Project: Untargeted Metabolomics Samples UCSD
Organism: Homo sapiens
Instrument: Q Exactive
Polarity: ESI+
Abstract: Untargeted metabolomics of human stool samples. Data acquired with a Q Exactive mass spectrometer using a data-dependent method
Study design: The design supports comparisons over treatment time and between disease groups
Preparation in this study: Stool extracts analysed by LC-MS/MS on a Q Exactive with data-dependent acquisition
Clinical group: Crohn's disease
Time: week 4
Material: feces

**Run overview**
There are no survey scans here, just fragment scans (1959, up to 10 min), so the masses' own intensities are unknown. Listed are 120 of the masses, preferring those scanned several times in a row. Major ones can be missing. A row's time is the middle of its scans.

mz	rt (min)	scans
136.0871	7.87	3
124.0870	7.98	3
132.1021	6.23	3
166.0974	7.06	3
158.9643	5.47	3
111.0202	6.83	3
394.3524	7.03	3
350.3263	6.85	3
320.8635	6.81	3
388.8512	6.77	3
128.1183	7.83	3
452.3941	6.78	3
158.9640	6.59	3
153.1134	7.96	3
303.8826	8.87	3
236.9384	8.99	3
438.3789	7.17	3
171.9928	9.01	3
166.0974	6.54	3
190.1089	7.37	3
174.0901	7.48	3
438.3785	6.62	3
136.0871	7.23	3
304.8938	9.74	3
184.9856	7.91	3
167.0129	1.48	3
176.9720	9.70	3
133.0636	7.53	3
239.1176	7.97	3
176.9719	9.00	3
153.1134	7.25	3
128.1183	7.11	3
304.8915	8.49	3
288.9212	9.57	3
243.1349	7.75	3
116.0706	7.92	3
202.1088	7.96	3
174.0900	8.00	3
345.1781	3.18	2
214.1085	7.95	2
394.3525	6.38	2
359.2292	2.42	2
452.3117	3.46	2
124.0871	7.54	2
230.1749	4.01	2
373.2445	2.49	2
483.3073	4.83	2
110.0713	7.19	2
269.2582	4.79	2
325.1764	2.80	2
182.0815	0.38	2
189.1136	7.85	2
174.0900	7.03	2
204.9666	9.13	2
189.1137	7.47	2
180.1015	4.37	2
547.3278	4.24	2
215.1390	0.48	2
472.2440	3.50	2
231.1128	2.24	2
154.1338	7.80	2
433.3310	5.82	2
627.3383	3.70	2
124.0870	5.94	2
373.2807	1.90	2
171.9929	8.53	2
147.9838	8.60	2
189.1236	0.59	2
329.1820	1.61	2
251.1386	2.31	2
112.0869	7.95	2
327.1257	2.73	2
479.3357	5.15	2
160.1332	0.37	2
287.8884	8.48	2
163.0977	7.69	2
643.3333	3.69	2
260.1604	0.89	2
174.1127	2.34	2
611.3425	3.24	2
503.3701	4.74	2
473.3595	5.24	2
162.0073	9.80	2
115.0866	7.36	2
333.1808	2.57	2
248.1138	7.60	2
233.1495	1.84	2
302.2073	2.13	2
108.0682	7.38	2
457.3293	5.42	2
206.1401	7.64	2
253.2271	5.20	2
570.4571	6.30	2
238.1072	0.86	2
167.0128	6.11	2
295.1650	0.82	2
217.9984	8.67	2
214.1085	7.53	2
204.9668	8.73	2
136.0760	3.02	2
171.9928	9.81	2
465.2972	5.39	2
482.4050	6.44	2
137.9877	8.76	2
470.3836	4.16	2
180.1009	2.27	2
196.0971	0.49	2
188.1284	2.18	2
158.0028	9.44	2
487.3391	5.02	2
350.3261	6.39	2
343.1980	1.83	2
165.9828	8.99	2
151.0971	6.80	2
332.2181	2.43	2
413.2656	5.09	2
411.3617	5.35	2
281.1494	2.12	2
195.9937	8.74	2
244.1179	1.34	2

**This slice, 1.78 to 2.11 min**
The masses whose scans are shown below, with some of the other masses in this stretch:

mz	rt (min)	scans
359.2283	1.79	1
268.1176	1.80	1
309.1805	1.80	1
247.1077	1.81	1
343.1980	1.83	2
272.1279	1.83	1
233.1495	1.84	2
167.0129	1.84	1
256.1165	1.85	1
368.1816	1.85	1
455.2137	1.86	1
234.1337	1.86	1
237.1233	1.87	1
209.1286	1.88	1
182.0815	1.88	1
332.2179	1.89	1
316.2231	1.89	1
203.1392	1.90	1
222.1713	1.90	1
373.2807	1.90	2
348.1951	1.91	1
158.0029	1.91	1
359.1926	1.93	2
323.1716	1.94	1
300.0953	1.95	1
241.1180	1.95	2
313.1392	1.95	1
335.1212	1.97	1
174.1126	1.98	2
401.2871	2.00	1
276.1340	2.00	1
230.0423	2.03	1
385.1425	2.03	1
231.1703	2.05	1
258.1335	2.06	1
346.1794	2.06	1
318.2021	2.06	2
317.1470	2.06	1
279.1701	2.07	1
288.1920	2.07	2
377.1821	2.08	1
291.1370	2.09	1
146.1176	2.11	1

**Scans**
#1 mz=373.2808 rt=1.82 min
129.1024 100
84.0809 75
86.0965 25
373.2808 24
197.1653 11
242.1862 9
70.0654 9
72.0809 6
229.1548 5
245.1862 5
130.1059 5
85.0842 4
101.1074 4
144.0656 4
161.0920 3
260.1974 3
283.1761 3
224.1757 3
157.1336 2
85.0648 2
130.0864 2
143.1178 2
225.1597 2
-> [M+H]+ of C18H36N4O4; a weak lead is Leu-Lys-Leu, CC(C)CC(N)C(=O)NC(CCCCN)C(=O)NC(CC(C)C)C(=O)O or something close to it. Confidence 0.51.
Peak formulas, by exact mass:
  70.0654 = C4H8N+
  72.0809 = C4H10N+
  84.0809 = C5H10N+
  86.0965 = C5H12N+
  129.1024 = C6H13N2O+
  197.1653 = C11H21N2O+ (loss of C7H16N2O3)
  229.1548 = C11H21N2O3+ (loss of C7H16N2O)
  242.1862 = C12H24N3O2+ (loss of C6H13NO2)
  245.1862 = C12H25N2O3+ (loss of C6H12N2O)
  373.2808 = precursor

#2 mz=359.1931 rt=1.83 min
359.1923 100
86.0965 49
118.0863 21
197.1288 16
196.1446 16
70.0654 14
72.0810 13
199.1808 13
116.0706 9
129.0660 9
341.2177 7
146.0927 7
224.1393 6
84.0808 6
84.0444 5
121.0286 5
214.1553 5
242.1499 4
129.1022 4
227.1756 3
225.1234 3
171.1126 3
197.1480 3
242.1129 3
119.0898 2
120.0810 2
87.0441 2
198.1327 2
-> Small ions: 171.1126 C8H15N2O2+, 146.0927 C5H12N3O2+, 129.1022 C6H13N2O+, 129.0660 C5H9N2O2+, 118.0863 C5H12NO2+, 116.0706 C5H10NO2+, 86.0965 C5H12N+, 84.0808 C5H10N+, 84.0444 C4H6NO+, 72.0810 C4H10N+, 70.0654 C4H8N+. No confident formula. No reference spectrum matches.

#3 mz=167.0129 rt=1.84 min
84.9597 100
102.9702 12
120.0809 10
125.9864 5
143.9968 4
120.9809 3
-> Probably not a sample metabolite as such: calcium adduct ion, CaC5H7N2O2+. Confidence 0.86.

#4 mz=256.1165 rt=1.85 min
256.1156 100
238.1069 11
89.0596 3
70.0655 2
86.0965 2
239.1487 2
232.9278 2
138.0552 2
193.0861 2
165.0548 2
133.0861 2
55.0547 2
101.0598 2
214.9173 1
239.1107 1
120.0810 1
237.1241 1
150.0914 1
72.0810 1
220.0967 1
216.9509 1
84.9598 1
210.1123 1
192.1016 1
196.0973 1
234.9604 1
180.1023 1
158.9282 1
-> Tentative composition C10H19NNaO5+. Another ion of the same compound would help confirm this.

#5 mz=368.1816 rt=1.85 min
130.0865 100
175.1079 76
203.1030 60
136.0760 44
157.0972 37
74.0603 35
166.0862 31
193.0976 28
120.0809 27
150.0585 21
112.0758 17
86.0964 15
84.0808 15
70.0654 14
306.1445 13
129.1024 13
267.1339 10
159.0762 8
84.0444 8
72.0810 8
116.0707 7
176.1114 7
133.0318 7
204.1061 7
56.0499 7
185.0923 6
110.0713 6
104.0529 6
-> [M+H]+ of C17H25N3O6; a weak lead is Thr-Thr-Phe, CC(O)C(N)C(=O)NC(C(=O)NC(Cc1ccccc1)C(=O)O)C(C)O or something close to it. Confidence 0.66. Likely class: Polypeptides.
Peak formulas, by exact mass:
  56.0499 = C3H6N+
  70.0654 = C4H8N+
  72.0810 = C4H10N+
  74.0603 = C3H8NO+
  84.0444 = C4H6NO+
  84.0808 = C5H10N+
  86.0964 = C5H12N+
  110.0713 = C5H8N3+
  112.0758 = C6H10NO+
  116.0707 = C5H10NO2+
  120.0809 = C8H10N+
  129.1024 = C6H13N2O+
  130.0865 = C6H12NO2+
  136.0760 = C8H10NO+
  157.0972 = C7H13N2O2+
  159.0762 = C6H11N2O3+
  166.0862 = C9H12NO2+
  175.1079 = C7H15N2O3+ (loss of C10H11NO3)
  185.0923 = C8H13N2O3+ (loss of C9H13NO3)
  193.0976 = C10H13N2O2+ (loss of C7H13NO4)
  203.1030 = C8H15N2O4+ (loss of C9H11NO2)
  267.1339 = C13H19N2O4+ (loss of C4H7NO2)
  306.1445 = C15H20N3O4+ (loss of C2H6O2)

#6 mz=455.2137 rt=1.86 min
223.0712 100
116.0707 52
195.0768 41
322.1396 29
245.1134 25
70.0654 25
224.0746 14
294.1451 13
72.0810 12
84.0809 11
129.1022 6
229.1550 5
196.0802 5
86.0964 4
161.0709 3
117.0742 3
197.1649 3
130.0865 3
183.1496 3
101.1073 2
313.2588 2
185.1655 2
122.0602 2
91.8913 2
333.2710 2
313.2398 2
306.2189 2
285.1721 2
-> Tentative composition C20H31N4O8+. Another ion of the same compound would help confirm this. Confidence 0.61.
Peak formulas, by exact mass:
  70.0654 = C4H8N+
  72.0810 = C4H10N+
  84.0809 = C5H10N+
  116.0707 = C5H10NO2+
  129.1022 = C6H13N2O+
  195.0768 = C9H11N2O3+
  223.0712 = C10H11N2O4+
  229.1550 = C11H21N2O3+
  245.1134 = C10H17N2O5+
  294.1451 = C14H20N3O4+ (loss of C6H11NO4)
  322.1396 = C15H20N3O5+ (loss of C5H11NO3)

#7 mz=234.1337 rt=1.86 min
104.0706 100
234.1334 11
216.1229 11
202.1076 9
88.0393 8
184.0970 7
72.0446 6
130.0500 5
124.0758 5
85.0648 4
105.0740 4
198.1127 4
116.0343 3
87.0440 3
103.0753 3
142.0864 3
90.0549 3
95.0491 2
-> [M+H]+ of C10H19NO5; best candidate, uncertain: Methyl pantothenate, COC(=O)CCNC(=O)C(O)C(C)(C)CO. Confidence 0.65. Likely class: Carboxylic acids and derivatives.
Possible structures for C10H19NO5 [M+H]+ (probability):
  65% Methyl pantothenate, COC(=O)CCNC(=O)C(O)C(C)(C)CO
  35% something else
Peak formulas, by exact mass:
  72.0446 = C3H6NO+ (loss of C7H14O4)
  85.0648 = C5H9O+ (loss of C5H11NO4)
  88.0393 = C3H6NO2+ (loss of C7H14O3)
  104.0706 = C4H10NO2+ (loss of C6H10O3)
  124.0758 = C7H10NO+
  130.0500 = C5H8NO3+ (loss of C5H12O2)
  184.0970 = C9H14NO3+
  202.1076 = C9H16NO4+ (loss of CH4O)
  216.1229 = C10H18NO4+ (loss of H2O)
  234.1334 = precursor

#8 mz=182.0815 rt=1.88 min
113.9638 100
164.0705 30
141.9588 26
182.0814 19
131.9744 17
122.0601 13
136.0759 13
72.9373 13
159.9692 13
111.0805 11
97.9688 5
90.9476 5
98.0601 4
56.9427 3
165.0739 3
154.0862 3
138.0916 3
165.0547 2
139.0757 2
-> Tentative composition C9H12NO3+. Much of the strong signal is not assigned to this ion.

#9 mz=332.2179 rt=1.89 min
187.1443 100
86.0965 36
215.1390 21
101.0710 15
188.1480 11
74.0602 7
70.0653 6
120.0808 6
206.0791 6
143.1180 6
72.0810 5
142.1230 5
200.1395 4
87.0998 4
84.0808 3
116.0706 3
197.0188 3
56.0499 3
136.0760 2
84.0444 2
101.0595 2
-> Likely formula C15H29N3O5 ([M+H]+, ion C15H30N3O5+). Confidence 0.98. Likely class: Carboxylic acids and derivatives.
Possible structures for C15H29N3O5 [M+H]+ (probability):
  16% Thr-Leu-Val, CC(C)CC(NC(=O)C(N)C(C)O)C(=O)NC(C(=O)O)C(C)C
  11% Thr-Ile-Val, CCC(C)C(NC(=O)C(N)C(C)O)C(=O)NC(C(=O)O)C(C)C
  73% something else
Peak formulas, by exact mass:
  70.0653 = C4H8N+
  72.0810 = C4H10N+
  74.0602 = C3H8NO+
  86.0965 = C5H12N+
  101.0710 = C4H9N2O+
  120.0808 = C8H10N+
  142.1230 = C8H16NO+ (loss of C7H14N2O4)
  143.1180 = C7H15N2O+ (loss of C8H15NO4)
  187.1443 = C9H19N2O2+ (loss of C6H11NO3)
  200.1395 = C9H18N3O2+ (loss of C6H12O3)
  215.1390 = C10H19N2O3+ (loss of C5H11NO2)

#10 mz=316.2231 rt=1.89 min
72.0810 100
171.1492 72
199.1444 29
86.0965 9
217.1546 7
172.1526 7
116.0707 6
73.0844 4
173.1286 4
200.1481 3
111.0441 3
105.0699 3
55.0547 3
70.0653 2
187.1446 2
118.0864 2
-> Likely CC(C)C(N)C(=O)NC(C(=O)NC(C(=O)O)C(C)C)C(C)C or a close isomer (C15H29N3O4, [M+H]+). Confidence 0.71. Likely class: Polypeptides.
Peak formulas, by exact mass:
  72.0810 = C4H10N+
  86.0965 = C5H12N+
  116.0707 = C5H10NO2+
  171.1492 = C9H19N2O+ (loss of C6H11NO3)
  199.1444 = C10H19N2O2+ (loss of C5H11NO2)
  217.1546 = C10H21N2O3+ (loss of C5H9NO)

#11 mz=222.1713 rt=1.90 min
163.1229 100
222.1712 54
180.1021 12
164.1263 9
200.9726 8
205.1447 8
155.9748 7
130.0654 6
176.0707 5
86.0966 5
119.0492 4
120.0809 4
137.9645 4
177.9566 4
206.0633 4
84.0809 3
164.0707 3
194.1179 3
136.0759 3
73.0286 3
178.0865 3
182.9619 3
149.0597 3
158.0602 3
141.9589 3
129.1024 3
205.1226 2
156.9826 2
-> Likely formula C11H19N5 ([M+H]+, ion C11H20N5+). Confidence 0.82.
Peak formulas, by exact mass:
  86.0966 = C5H12N+ (loss of C6H8N4)
  120.0809 = C8H10N+ (loss of C3H10N4)
  163.1229 = C10H15N2+ (loss of CH5N3)
  205.1447 = C11H17N4+ (loss of NH3)
  222.1712 = precursor

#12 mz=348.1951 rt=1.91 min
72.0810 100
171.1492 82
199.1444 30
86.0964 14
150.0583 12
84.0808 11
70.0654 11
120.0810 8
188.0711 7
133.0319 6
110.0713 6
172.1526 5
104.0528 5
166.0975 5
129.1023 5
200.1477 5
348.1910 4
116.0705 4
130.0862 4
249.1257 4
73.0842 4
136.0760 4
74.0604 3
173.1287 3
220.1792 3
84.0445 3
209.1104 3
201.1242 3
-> [M+H]+ of C15H29N3O4S; a weak lead is Val-Val-Met, CSCCC(NC(=O)C(NC(=O)C(N)C(C)C)C(C)C)C(=O)O or something close to it. Confidence 0.55.
Peak formulas, by exact mass:
  70.0654 = C4H8N+
  72.0810 = C4H10N+
  84.0808 = C5H10N+
  86.0964 = C5H12N+
  104.0528 = C4H10NS+
  110.0713 = C5H8N3+
  116.0705 = C5H10NO2+
  120.0810 = C8H10N+
  129.1023 = C6H13N2O+
  130.0862 = C6H12NO2+
  133.0319 = C5H9O2S+
  150.0583 = C5H12NO2S+ (loss of C10H18N2O2)
  166.0975 = C8H12N3O+
  171.1492 = C9H19N2O+ (loss of C6H11NO3S)
  188.0711 = C11H10NO2+
  199.1444 = C10H19N2O2+ (loss of C5H11NO2S)

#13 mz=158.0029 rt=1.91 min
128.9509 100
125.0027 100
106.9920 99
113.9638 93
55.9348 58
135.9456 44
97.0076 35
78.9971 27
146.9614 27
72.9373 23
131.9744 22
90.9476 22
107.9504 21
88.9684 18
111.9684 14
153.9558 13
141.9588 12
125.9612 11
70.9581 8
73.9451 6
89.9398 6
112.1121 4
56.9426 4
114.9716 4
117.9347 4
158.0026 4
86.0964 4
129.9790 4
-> Reads as inorganic or metal-containing ion. Confidence 0.80.

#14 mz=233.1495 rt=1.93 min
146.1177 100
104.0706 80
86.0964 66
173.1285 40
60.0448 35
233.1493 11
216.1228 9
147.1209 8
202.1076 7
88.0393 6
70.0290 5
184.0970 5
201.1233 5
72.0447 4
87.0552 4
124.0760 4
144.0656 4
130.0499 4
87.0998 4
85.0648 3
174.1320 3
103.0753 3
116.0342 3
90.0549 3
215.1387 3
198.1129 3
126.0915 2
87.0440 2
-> Likely formula C10H20N2O4 ([M+H]+, ion C10H21N2O4+). Confidence 0.99. Likely class: Carboxylic acids and derivatives.
Possible structures for C10H20N2O4 [M+H]+ (probability):
  10% COC(=O)C(CC(C)C)NC(=O)C(N)CO (in silico)
  4% CCC(C)C(NC(=O)C(N)CO)C(=O)OC (in silico)
  86% something else
Peak formulas, by exact mass:
  60.0448 = C2H6NO+ (loss of C8H15NO3)
  70.0290 = C3H4NO+ (loss of C7H17NO3)
  72.0447 = C3H6NO+ (loss of C7H15NO3)
  86.0964 = C5H12N+ (loss of C5H9NO4)
  87.0552 = C3H7N2O+ (loss of C7H14O3)
  88.0393 = C3H6NO2+ (loss of C7H15NO2)
  104.0706 = C4H10NO2+ (loss of C6H11NO2)
  124.0760 = C7H10NO+
  144.0656 = C6H10NO3+ (loss of C4H11NO)
  146.1177 = C7H16NO2+ (loss of C3H5NO2)
  173.1285 = C8H17N2O2+ (loss of C2H4O2)
  184.0970 = C9H14NO3+
  201.1233 = C9H17N2O3+ (loss of CH4O)
  202.1076 = C9H16NO4+ (loss of CH5N)
  216.1228 = C10H18NO4+ (loss of NH3)
  233.1493 = precursor

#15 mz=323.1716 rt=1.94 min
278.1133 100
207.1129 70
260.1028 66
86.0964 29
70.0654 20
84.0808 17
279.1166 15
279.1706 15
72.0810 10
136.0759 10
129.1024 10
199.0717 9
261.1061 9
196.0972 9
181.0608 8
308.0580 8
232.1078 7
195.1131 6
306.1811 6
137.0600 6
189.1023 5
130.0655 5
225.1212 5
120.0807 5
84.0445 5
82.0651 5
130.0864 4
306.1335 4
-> Tentative composition C15H23N4O4+. This scan alone may not settle the call. Confidence 0.71.
Peak formulas, by exact mass:
  70.0654 = C4H8N+
  72.0810 = C4H10N+
  82.0651 = C5H8N+
  84.0445 = C4H6NO+
  84.0808 = C5H10N+
  86.0964 = C5H12N+
  120.0807 = C8H10N+
  129.1024 = C6H13N2O+ (loss of C9H10N2O3)
  130.0655 = C9H8N+ (loss of C6H15N3O4)
  130.0864 = C6H12NO2+ (loss of C9H11N3O2)
  136.0759 = C8H10NO+ (loss of C7H13N3O3)
  137.0600 = C8H9O2+ (loss of C7H14N4O2)
  181.0608 = C8H9N2O3+ (loss of C7H14N2O)
  189.1023 = C11H13N2O+ (loss of C4H10N2O3)
  195.1131 = C10H15N2O2+ (loss of C5H8N2O2)
  196.0972 = C10H14NO3+ (loss of C5H9N3O)
  199.0717 = C8H11N2O4+ (loss of C7H12N2)
  207.1129 = C11H15N2O2+ (loss of C4H8N2O2)
  232.1078 = C12H14N3O2+ (loss of C3H9NO2)
  260.1028 = C13H14N3O3+
  278.1133 = C13H16N3O4+ (loss of C2H7N)

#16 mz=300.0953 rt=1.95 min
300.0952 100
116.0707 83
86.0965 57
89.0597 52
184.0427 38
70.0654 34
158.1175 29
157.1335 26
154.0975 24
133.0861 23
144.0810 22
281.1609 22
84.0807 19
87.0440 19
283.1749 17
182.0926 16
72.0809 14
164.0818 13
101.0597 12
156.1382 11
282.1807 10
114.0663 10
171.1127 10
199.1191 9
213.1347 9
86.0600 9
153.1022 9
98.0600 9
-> Likely formula C13H15N3O4 ([M+Na]+, ion C13H15N3NaO4+). Another ion of the same compound would help confirm this. Confidence 0.76.
Peak formulas, by exact mass:
  70.0654 = C4H8N+
  72.0809 = C4H10N+
  84.0807 = C5H10N+
  86.0600 = C4H8NO+
  86.0965 = C5H12N+
  87.0440 = C4H7O2+
  89.0597 = C4H9O2+
  98.0600 = C5H8NO+
  101.0597 = C5H9O2+ (loss of C8H6N3NaO2)
  114.0663 = C4H8N3O+ (loss of C9H7NaO3)
  116.0707 = C5H10NO2+ (loss of C8H5N2NaO2)
  144.0810 = C10H10N+ (loss of C3H5N2NaO4)
  153.1022 = C8H13N2O+ (loss of C5H2NNaO3)
  154.0975 = C7H12N3O+ (loss of C6H3NaO3)
  164.0818 = C8H10N3O+ (loss of C5H5NaO3)
  182.0926 = C8H12N3O2+ (loss of C5H3NaO2)
  300.0952 = precursor

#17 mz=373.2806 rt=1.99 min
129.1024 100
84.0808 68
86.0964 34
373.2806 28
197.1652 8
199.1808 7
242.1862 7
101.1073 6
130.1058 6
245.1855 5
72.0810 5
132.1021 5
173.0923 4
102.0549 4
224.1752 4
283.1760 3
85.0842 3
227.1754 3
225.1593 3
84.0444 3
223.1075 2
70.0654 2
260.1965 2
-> [M+H]+ of C18H36N4O4; a weak lead is Leu-Lys-Leu, CC(C)CC(N)C(=O)NC(CCCCN)C(=O)NC(CC(C)C)C(=O)O or something close to it. Confidence 0.52. Likely class: Polypeptides.
Peak formulas, by exact mass:
  72.0810 = C4H10N+
  84.0808 = C5H10N+
  86.0964 = C5H12N+
  101.1073 = C5H13N2+
  102.0549 = C4H8NO2+
  129.1024 = C6H13N2O+
  132.1021 = C6H14NO2+
  173.0923 = C7H13N2O3+
  197.1652 = C11H21N2O+ (loss of C7H16N2O3)
  199.1808 = C11H23N2O+ (loss of C7H14N2O3)
  242.1862 = C12H24N3O2+ (loss of C6H13NO2)
  245.1855 = C12H25N2O3+ (loss of C6H12N2O)
  373.2806 = precursor

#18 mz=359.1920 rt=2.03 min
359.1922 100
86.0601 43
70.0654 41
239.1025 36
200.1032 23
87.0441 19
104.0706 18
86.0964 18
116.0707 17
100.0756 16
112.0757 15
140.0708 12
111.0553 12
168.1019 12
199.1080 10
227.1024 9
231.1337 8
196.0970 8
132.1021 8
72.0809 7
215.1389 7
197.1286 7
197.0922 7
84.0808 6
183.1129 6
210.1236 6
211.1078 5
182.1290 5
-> Likely formula C15H26N4O6 ([M+H]+, ion C15H27N4O6+). This scan alone may not settle the call. Confidence 0.88.
Peak formulas, by exact mass:
  70.0654 = C4H8N+
  72.0809 = C4H10N+
  84.0808 = C5H10N+
  86.0601 = C4H8NO+
  86.0964 = C5H12N+
  87.0441 = C4H7O2+
  100.0756 = C5H10NO+
  104.0706 = C4H10NO2+
  111.0553 = C5H7N2O+
  112.0757 = C6H10NO+
  116.0707 = C5H10NO2+
  132.1021 = C6H14NO2+
  140.0708 = C7H10NO2+
  168.1019 = C9H14NO2+ (loss of C6H13N3O4)
  182.1290 = C9H16N3O+ (loss of C6H11NO5)
  183.1129 = C9H15N2O2+ (loss of C6H12N2O4)
  196.0970 = C10H14NO3+ (loss of C5H13N3O3)
  197.0922 = C9H13N2O3+ (loss of C6H14N2O3)
  197.1286 = C10H17N2O2+ (loss of C5H10N2O4)
  199.1080 = C9H15N2O3+ (loss of C6H12N2O3)
  200.1032 = C8H14N3O3+ (loss of C7H13NO3)
  210.1236 = C10H16N3O2+ (loss of C5H11NO4)
  211.1078 = C10H15N2O3+ (loss of C5H12N2O3)
  215.1389 = C10H19N2O3+ (loss of C5H8N2O3)
  227.1024 = C10H15N2O4+ (loss of C5H12N2O2)
  231.1337 = C10H19N2O4+ (loss of C5H8N2O2)
  239.1025 = C11H15N2O4+ (loss of C4H12N2O2)
  359.1922 = precursor

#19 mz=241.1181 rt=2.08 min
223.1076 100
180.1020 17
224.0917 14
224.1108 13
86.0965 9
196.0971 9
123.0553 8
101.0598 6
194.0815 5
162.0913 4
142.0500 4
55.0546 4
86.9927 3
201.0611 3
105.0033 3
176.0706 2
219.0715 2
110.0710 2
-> Ion formula C11H17N2O4+; adduct and structure open. Confidence 0.99.
Peak formulas, by exact mass:
  86.0965 = C5H12N+ (loss of C6H5NO4)
  101.0598 = C5H9O2+ (loss of C6H8N2O2)
  123.0553 = C6H7N2O+ (loss of C5H10O3)
  142.0500 = C6H8NO3+ (loss of C5H9NO)
  162.0913 = C10H12NO+ (loss of CH5NO3)
  180.1020 = C10H14NO2+ (loss of CH3NO2)
  194.0815 = C10H12NO3+ (loss of CH5NO)
  196.0971 = C10H14NO3+ (loss of CH3NO)
  223.1076 = C11H15N2O3+ (loss of H2O)
  224.0917 = C11H14NO4+ (loss of NH3)

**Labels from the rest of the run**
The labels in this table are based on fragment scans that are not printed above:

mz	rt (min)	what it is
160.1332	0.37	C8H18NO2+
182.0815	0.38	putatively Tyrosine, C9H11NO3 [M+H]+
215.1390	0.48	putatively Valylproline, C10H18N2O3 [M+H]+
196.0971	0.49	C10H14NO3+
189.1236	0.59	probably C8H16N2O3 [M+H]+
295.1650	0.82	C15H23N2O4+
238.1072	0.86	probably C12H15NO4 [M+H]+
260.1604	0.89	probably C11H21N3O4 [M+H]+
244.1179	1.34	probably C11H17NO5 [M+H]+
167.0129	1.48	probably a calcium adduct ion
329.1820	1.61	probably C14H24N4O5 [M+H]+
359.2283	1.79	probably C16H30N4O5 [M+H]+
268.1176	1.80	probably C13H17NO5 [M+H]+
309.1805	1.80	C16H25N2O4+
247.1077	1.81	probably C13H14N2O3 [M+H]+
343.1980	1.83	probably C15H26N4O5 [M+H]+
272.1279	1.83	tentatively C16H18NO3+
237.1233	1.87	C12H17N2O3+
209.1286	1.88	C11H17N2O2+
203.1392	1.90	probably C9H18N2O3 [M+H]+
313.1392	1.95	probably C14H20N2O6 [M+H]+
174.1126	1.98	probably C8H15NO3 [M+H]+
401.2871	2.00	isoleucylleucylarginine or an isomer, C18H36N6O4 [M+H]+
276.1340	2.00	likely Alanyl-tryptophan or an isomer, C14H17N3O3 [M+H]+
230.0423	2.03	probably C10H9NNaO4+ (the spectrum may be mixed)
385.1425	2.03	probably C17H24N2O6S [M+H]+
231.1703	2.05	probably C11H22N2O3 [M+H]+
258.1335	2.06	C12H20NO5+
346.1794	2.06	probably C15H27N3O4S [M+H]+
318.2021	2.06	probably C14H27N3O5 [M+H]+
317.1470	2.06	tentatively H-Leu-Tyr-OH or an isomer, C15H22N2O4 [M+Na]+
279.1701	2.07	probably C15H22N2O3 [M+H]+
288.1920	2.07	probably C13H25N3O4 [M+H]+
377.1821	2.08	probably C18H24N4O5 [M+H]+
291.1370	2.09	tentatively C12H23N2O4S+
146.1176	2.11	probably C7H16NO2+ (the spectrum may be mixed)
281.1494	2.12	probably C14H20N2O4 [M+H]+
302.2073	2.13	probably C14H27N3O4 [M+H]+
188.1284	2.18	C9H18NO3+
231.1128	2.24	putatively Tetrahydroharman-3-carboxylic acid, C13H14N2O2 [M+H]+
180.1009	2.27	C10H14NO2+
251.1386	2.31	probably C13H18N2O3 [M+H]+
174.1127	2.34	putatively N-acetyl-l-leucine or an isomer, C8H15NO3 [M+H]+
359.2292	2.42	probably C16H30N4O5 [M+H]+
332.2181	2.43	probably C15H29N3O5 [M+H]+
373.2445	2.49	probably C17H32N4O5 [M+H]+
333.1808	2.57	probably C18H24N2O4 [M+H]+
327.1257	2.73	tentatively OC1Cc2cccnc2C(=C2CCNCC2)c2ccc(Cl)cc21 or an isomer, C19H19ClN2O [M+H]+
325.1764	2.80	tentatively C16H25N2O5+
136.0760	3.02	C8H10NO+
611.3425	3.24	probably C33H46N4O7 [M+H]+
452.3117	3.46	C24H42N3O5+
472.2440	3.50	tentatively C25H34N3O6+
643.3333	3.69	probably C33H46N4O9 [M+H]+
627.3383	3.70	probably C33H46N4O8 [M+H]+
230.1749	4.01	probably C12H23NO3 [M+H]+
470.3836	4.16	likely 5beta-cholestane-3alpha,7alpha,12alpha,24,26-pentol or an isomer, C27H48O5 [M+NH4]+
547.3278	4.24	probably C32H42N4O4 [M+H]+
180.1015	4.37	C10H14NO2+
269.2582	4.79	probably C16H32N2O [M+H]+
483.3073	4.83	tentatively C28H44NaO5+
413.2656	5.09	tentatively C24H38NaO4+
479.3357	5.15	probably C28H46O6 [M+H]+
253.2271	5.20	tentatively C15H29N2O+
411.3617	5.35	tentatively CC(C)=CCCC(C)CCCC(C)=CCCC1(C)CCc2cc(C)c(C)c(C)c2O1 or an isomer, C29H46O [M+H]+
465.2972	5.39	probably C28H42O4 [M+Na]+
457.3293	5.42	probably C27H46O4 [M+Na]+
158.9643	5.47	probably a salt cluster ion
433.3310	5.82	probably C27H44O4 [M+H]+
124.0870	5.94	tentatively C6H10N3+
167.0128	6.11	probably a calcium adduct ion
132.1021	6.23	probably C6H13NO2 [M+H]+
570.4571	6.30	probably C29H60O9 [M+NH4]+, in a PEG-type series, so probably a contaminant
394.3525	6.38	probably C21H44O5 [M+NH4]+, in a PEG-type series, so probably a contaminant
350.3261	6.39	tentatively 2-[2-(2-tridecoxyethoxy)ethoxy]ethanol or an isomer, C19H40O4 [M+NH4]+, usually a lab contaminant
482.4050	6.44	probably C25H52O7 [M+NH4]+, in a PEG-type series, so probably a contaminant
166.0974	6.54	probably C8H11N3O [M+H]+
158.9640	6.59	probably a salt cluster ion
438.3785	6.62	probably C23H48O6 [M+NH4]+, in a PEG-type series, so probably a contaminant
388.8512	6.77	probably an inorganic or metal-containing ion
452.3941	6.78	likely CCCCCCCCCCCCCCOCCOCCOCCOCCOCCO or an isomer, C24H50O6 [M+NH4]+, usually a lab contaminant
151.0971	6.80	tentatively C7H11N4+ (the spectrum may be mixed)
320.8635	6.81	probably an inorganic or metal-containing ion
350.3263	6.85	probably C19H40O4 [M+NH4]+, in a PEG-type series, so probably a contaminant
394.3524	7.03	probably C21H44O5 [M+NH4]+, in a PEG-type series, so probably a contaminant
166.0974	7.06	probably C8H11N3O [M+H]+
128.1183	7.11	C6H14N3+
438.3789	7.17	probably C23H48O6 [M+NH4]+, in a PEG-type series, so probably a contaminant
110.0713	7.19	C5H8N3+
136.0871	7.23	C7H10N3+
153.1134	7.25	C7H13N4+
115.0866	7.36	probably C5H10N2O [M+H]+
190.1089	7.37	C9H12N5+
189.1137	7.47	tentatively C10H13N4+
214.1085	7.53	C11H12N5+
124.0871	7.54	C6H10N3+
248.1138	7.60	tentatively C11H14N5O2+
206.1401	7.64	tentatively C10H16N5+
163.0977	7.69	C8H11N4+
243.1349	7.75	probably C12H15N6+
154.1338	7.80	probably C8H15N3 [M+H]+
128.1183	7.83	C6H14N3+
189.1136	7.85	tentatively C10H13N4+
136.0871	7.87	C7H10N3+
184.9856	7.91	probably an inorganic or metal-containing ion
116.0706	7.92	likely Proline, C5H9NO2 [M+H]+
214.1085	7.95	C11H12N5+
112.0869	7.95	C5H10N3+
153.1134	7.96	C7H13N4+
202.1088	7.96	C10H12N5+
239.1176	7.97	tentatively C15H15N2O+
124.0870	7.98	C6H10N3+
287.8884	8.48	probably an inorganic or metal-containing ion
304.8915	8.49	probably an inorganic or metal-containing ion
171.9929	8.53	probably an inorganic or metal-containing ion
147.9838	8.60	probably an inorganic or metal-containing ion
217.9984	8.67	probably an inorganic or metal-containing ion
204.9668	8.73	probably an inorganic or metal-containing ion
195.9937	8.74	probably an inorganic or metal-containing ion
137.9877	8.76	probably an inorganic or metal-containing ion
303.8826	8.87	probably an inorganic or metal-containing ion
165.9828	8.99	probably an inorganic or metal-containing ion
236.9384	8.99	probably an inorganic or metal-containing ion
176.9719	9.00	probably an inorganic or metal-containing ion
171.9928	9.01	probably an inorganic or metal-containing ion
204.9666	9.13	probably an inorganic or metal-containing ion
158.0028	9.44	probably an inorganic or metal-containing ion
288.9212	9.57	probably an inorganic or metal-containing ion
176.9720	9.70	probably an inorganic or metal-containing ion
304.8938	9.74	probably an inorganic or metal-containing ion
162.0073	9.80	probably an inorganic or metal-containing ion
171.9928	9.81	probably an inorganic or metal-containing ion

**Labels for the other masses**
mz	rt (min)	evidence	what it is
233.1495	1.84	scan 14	probably C10H20N2O4 [M+H]+
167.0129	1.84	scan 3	probably a calcium adduct ion
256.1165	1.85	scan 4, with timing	probably [M+Na]+ of the molecule that gives 234.1337 (tentatively Methyl pantothenate)
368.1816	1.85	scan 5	tentatively Thr-Thr-Phe or an isomer, C17H25N3O6 [M+H]+
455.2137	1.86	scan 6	tentatively C20H31N4O8+
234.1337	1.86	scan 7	tentatively Methyl pantothenate, C10H19NO5 [M+H]+
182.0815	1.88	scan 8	tentatively C9H12NO3+ (the spectrum may be mixed)
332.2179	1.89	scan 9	probably C15H29N3O5 [M+H]+
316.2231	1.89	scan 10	likely CC(C)C(N)C(=O)NC(C(=O)NC(C(=O)O)C(C)C)C(C)C or an isomer, C15H29N3O4 [M+H]+
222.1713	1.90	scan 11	probably C11H19N5 [M+H]+
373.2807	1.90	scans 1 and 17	tentatively Leu-Lys-Leu or an isomer, C18H36N4O4 [M+H]+
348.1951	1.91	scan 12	tentatively Val-Val-Met or an isomer, C15H29N3O4S [M+H]+
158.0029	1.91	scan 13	probably an inorganic or metal-containing ion
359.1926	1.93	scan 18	probably C15H26N4O6 [M+H]+
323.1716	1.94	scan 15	tentatively C15H23N4O4+
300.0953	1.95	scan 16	probably C13H15N3O4 [M+Na]+
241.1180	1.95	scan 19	C11H17N2O4+
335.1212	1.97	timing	probably [M+Na]+ of the molecule that gives 313.1392 (C14H20N2O6)
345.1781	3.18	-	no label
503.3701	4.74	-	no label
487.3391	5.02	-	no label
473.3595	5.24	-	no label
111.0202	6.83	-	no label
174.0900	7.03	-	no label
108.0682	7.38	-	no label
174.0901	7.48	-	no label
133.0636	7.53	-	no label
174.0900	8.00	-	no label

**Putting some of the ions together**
- At 1.86 min, 2 masses probably come from one molecule, tentatively Methyl pantothenate (C10H19NO5): 234.1337 [M+H]+ and 256.1165 [M+Na]+.
- At 1.95 min, 2 masses probably come from one molecule, C14H20N2O6: 313.1392 [M+H]+ and 335.1212 [M+Na]+.